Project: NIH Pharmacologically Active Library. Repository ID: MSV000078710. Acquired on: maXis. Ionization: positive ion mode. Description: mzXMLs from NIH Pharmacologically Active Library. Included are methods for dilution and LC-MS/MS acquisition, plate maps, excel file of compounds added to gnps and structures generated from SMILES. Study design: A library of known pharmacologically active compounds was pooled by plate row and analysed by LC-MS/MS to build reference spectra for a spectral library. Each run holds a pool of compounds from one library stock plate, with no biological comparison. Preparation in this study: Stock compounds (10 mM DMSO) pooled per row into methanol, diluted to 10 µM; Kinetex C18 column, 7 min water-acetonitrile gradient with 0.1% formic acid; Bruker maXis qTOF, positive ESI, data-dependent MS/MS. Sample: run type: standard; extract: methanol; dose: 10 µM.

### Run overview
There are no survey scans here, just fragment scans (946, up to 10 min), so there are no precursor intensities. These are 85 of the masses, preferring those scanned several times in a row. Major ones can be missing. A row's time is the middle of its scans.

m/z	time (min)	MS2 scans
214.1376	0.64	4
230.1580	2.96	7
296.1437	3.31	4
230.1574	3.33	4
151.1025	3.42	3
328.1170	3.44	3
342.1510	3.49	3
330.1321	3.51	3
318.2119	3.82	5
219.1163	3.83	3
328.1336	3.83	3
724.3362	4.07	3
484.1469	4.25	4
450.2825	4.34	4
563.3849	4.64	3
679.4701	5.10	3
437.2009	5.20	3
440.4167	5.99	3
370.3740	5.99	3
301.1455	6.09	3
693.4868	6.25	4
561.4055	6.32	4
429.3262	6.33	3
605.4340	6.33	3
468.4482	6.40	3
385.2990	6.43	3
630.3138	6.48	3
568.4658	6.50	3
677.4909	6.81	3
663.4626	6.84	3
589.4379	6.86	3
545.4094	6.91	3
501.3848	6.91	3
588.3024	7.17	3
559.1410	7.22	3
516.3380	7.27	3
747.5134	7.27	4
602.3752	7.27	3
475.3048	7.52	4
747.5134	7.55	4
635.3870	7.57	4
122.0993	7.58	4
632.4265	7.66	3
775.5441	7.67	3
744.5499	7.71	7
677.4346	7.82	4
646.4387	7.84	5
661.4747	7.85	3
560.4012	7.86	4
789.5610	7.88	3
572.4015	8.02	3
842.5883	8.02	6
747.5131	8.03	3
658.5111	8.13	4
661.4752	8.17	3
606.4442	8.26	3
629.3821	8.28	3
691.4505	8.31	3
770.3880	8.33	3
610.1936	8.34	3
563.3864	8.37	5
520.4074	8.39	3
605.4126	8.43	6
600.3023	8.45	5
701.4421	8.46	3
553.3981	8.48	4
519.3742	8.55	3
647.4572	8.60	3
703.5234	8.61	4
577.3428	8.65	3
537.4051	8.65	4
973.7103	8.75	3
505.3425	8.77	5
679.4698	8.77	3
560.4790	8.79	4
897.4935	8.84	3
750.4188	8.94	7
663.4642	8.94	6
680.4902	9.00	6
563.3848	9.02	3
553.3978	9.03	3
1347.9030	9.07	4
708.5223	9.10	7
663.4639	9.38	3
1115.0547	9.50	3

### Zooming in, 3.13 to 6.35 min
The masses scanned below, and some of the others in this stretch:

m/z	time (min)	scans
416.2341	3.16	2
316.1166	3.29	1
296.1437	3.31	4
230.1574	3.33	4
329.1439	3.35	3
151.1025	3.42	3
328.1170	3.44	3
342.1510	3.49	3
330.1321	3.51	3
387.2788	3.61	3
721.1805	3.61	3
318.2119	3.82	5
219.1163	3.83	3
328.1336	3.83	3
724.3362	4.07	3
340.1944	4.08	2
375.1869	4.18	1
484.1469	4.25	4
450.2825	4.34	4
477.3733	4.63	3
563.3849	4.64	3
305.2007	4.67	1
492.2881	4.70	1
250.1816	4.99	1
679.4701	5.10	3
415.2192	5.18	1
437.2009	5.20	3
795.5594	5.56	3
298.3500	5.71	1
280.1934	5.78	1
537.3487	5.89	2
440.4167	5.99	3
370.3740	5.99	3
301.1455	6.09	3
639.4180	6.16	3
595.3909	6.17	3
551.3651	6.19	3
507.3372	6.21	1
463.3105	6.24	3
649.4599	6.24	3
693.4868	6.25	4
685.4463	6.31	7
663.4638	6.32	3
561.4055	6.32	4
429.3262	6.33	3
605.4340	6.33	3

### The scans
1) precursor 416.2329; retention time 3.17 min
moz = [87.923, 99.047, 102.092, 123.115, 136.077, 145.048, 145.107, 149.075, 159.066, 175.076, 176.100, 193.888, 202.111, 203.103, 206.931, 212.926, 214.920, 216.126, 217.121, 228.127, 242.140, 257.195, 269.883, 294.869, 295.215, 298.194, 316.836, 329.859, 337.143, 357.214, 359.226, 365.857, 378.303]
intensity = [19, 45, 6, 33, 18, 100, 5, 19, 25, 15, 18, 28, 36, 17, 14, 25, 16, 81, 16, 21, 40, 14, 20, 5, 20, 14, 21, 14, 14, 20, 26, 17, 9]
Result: Ion formula probably C20H34NO8+. This scan alone may not settle the call. Some main peaks are unassigned, so the spectrum may be mixed.

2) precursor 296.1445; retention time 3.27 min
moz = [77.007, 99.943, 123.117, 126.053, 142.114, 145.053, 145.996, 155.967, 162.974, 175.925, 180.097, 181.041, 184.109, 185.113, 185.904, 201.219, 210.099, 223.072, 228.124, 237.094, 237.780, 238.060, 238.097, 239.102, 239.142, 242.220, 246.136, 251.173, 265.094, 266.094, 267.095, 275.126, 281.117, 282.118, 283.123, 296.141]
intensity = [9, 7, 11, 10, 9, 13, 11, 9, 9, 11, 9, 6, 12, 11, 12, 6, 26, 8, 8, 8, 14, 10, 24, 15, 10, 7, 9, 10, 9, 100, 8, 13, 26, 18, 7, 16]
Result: Ion formula probably C19H22NS+. This scan alone may not settle the call. Some main peaks are unassigned, so the spectrum may be mixed.

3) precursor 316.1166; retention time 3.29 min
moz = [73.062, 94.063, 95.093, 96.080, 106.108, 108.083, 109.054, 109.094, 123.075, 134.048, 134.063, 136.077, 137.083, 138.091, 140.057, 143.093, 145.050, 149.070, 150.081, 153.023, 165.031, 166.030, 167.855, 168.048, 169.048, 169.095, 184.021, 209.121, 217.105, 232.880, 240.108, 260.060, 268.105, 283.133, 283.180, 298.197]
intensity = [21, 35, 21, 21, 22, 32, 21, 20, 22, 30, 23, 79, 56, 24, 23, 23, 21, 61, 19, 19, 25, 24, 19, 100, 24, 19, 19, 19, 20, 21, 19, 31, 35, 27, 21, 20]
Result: Ion formula probably C19H19NNaS+. This ion alone may not settle the call. Some main peaks are unassigned, so the spectrum may be mixed.

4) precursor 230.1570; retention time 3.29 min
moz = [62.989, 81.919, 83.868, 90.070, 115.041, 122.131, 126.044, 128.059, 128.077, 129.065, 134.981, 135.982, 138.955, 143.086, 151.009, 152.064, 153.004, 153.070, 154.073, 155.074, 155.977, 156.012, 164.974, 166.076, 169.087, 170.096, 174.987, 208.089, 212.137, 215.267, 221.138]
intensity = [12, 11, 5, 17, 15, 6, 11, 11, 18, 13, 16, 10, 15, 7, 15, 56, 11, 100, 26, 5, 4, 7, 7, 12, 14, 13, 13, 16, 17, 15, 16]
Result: Peaks explained: 170.096 C12H12N+, 153.070 C12H9+, 143.086 C11H11+. Tentatively pronethalol, CC(C)NCC(O)c1ccc2ccccc2c1 (C15H19NO, [M+H]+). Some main peaks are unassigned, so the spectrum may be mixed.

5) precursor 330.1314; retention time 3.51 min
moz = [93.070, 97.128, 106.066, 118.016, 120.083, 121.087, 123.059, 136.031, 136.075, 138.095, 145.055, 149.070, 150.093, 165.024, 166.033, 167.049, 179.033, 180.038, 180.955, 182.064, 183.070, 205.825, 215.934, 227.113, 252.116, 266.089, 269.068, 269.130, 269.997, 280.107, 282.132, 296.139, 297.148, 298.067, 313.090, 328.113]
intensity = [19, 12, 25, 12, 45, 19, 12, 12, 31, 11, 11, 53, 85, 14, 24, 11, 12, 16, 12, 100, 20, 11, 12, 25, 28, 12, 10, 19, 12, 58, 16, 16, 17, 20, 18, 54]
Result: Precursor loses H2S to 296.139. Peaks explained: 280.107 C16H14N3O2+, 182.064 C9H12NOS+, 149.070 C8H9N2O+. Tentatively Ufiprazole, COc1ccc2nc(SCc3ncc(C)c(OC)c3C)[nH]c2c1 or a related isomer (C17H19N3O2S, [M+H]+).
Candidates for C17H19N3O2S [M+H]+, with the chance of each:
  Ufiprazole, COc1ccc2nc(SCc3ncc(C)c(OC)c3C)[nH]c2c1 (0.35)
  something else (0.65)

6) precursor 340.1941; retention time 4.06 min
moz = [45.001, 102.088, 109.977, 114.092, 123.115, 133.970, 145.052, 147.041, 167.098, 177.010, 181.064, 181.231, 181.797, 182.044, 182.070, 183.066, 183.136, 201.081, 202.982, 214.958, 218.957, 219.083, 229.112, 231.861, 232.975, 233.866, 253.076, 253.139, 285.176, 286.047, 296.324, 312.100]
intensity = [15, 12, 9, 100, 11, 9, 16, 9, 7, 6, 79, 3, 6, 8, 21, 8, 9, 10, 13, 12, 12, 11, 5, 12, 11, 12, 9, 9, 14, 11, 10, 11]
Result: Ion formula probably C21H26NO3+. This scan alone may not settle the call. Some main peaks are unassigned, so the spectrum may be mixed.

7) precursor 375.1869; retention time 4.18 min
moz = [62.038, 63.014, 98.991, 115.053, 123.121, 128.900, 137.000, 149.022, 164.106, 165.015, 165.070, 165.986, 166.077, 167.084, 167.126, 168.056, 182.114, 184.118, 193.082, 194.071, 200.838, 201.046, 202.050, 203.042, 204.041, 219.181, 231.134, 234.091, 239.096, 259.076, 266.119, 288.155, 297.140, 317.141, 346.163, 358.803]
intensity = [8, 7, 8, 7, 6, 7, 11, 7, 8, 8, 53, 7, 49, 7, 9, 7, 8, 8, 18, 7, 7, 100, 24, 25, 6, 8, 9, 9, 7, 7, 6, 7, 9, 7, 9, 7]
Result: Likely Hydroxyzine, OCCOCCN1CCN(C(c2ccccc2)c2ccc(Cl)cc2)CC1 (C21H27ClN2O2, [M+H]+). This scan alone may not settle the call.
Candidates for C21H27ClN2O2 [M+H]+, with the chance of each:
  Hydroxyzine, OCCOCCN1CCN(C(c2ccccc2)c2ccc(Cl)cc2)CC1 (0.70)
  something else (0.30)

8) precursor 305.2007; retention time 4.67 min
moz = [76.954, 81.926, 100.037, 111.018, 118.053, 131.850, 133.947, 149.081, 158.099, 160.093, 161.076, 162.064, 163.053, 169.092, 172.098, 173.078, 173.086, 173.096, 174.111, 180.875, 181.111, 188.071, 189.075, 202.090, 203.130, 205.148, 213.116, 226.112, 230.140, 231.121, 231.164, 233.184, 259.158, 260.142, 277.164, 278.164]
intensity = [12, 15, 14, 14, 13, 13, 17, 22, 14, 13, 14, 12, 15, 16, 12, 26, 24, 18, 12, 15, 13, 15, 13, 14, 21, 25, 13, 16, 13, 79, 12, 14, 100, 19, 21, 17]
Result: Precursor loses C2H7N to 260.142, C2H6O to 259.158. Assigned product ions: 231.121 C12H15N4O+, 149.081 C7H9N4+. Ion formula probably C16H25N4O2+.

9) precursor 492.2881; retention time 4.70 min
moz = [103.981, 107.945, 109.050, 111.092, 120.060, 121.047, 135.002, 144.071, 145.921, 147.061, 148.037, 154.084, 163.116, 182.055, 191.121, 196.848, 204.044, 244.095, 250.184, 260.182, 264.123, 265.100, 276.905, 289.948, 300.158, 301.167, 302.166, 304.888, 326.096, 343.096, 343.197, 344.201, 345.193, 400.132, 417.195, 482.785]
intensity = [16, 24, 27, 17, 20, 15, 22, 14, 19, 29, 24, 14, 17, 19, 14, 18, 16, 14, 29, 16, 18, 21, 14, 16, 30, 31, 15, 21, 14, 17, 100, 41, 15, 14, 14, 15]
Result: Assigned product ions: 345.193 C23H25N2O+, 343.197 C21H25F2N2+, 300.158 C19H20F2N+, 244.095 C15H12F2N+, 121.047 C5H7F2O+, 111.092 C6H11N2+. Tentatively Lidoflazine, Cc1cccc(C)c1NC(=O)CN1CCN(CCCC(c2ccc(F)cc2)c2ccc(F)cc2)CC1 (C30H35F2N3O, [M+H]+).
Candidates for C30H35F2N3O [M+H]+, with the chance of each:
  Lidoflazine, Cc1cccc(C)c1NC(=O)CN1CCN(CCCC(c2ccc(F)cc2)c2ccc(F)cc2)CC1 (0.58)
  something else (0.42)

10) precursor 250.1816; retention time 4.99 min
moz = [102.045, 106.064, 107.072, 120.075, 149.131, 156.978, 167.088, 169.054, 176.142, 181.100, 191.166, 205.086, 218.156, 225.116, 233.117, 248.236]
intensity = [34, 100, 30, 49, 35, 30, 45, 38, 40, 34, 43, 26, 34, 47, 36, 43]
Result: Ion formula probably C15H24NO2+. This scan alone may not settle the call. Some main peaks are unassigned, so the spectrum may be mixed.

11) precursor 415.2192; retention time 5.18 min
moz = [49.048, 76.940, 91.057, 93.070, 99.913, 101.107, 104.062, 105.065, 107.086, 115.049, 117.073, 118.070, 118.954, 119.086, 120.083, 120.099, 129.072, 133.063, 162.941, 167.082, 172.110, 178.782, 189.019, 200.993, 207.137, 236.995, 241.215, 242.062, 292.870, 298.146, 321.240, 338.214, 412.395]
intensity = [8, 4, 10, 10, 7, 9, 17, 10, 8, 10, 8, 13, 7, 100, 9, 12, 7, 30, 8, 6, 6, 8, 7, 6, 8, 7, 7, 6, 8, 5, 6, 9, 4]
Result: Ion formula probably C24H32ClN2O2+. This scan alone may not settle the call.

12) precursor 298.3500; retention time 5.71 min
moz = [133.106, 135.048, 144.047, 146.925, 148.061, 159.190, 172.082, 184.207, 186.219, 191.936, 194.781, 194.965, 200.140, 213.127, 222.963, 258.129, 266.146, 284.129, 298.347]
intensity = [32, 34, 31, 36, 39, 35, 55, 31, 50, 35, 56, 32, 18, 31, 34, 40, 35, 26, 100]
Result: Ion formula probably C20H44N+. This scan alone may not settle the call. Some main peaks are unassigned, so the spectrum may be mixed.

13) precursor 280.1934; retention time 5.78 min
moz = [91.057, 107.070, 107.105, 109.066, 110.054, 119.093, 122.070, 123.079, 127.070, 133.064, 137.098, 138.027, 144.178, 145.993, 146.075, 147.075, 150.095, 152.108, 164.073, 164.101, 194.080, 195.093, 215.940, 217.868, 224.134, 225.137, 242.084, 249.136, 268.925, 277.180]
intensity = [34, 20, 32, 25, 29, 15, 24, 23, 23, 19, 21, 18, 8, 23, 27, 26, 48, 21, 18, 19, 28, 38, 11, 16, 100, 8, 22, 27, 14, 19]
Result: Ion formula probably C16H26NO3+. This scan alone may not settle the call. Some main peaks are unassigned, so the spectrum may be mixed.

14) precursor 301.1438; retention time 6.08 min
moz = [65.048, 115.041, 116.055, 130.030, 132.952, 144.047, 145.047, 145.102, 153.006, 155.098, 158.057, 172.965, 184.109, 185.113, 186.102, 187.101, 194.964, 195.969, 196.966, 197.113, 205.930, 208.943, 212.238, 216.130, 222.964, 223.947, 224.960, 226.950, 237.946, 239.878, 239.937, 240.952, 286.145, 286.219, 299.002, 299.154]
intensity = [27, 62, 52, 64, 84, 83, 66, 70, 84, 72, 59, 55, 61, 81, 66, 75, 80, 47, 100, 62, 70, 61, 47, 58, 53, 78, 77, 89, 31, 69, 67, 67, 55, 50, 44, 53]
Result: Ion formula probably C16H22NaO4+. This ion alone may not settle the call. Some main peaks are unassigned, so the spectrum may be mixed.

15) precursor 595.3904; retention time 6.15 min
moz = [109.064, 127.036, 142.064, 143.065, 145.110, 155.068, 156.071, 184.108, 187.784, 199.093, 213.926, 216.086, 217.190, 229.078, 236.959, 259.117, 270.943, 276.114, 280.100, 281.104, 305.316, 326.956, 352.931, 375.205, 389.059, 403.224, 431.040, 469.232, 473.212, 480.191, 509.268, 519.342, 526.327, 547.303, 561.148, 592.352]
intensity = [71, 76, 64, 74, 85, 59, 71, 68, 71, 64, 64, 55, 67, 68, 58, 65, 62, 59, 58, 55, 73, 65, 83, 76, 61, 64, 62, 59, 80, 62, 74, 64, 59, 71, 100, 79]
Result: Ion formula probably C33H55O9+. This scan alone may not settle the call.

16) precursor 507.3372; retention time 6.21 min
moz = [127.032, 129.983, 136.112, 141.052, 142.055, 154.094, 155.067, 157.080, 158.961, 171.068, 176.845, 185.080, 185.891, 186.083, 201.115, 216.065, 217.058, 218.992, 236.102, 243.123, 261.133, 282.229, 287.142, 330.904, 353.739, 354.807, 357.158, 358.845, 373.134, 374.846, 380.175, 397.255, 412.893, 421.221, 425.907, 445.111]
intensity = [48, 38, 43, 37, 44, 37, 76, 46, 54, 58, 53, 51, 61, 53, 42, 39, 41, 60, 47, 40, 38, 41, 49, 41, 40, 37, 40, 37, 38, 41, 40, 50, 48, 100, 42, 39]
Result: Ion formula probably C29H47O7+. This scan alone may not settle the call.

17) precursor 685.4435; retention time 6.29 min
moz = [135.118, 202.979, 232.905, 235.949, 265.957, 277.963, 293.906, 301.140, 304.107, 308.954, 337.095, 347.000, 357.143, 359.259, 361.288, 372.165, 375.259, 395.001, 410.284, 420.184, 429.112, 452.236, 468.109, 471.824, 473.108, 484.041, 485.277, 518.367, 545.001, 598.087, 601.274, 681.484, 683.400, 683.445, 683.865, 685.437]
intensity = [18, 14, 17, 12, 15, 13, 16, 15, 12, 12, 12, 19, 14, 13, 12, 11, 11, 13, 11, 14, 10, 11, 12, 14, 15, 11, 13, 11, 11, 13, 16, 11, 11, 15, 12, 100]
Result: Ion formula probably C42H63NaO4P+. This ion alone may not settle the call.

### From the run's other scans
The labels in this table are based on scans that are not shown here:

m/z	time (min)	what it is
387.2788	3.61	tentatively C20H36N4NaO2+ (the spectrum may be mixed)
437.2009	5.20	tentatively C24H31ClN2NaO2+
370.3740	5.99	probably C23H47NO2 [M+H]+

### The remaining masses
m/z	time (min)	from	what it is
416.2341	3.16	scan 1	tentatively C20H34NO8+ (the spectrum may be mixed)
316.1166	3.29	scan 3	tentatively C19H19NNaS+ (the spectrum may be mixed)
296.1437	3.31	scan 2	tentatively C19H22NS+ (the spectrum may be mixed)
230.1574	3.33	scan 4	tentatively pronethalol, C15H19NO [M+H]+ (the spectrum may be mixed)
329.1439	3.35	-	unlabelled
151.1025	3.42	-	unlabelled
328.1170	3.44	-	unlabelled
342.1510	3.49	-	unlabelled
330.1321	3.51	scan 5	tentatively Ufiprazole or an isomer, C17H19N3O2S [M+H]+
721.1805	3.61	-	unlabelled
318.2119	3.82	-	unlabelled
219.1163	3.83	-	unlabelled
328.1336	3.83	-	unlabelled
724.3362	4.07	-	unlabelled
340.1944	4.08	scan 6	tentatively C21H26NO3+ (the spectrum may be mixed)
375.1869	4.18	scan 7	likely Hydroxyzine, C21H27ClN2O2 [M+H]+
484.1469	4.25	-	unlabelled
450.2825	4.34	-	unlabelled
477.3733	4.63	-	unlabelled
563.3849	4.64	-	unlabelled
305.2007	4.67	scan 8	tentatively C16H25N4O2+
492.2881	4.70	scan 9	tentatively Lidoflazine, C30H35F2N3O [M+H]+
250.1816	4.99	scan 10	tentatively C15H24NO2+ (the spectrum may be mixed)
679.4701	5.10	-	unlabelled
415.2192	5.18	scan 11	tentatively C24H32ClN2O2+
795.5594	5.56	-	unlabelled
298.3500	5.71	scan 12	tentatively C20H44N+ (the spectrum may be mixed)
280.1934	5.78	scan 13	tentatively C16H26NO3+ (the spectrum may be mixed)
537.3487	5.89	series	likely an ethoxylated polymer, in a series 44.026 Da apart in neutral mass
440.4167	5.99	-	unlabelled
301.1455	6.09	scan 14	tentatively C16H22NaO4+ (the spectrum may be mixed)
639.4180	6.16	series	likely an ethoxylated polymer, in a series 44.026 Da apart in neutral mass
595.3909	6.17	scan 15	tentatively C33H55O9+, in a PEG-type series, so probably a contaminant
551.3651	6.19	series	likely an ethoxylated polymer, in a series 44.026 Da apart in neutral mass
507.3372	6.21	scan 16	tentatively C29H47O7+, in a PEG-type series, so probably a contaminant
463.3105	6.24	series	likely an ethoxylated polymer, in a series 44.026 Da apart in neutral mass
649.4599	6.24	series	likely an ethoxylated polymer, in a series 44.026 Da apart in neutral mass
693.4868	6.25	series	likely an ethoxylated polymer, in a series 44.026 Da apart in neutral mass
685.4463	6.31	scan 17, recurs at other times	tentatively C42H63NaO4P+ (perhaps background, or a peak's tail)
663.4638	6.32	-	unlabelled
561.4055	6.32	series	likely an ethoxylated polymer, in a series 44.026 Da apart in neutral mass
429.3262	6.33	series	likely an ethoxylated polymer, in a series 44.026 Da apart in neutral mass
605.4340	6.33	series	likely an ethoxylated polymer, in a series 44.026 Da apart in neutral mass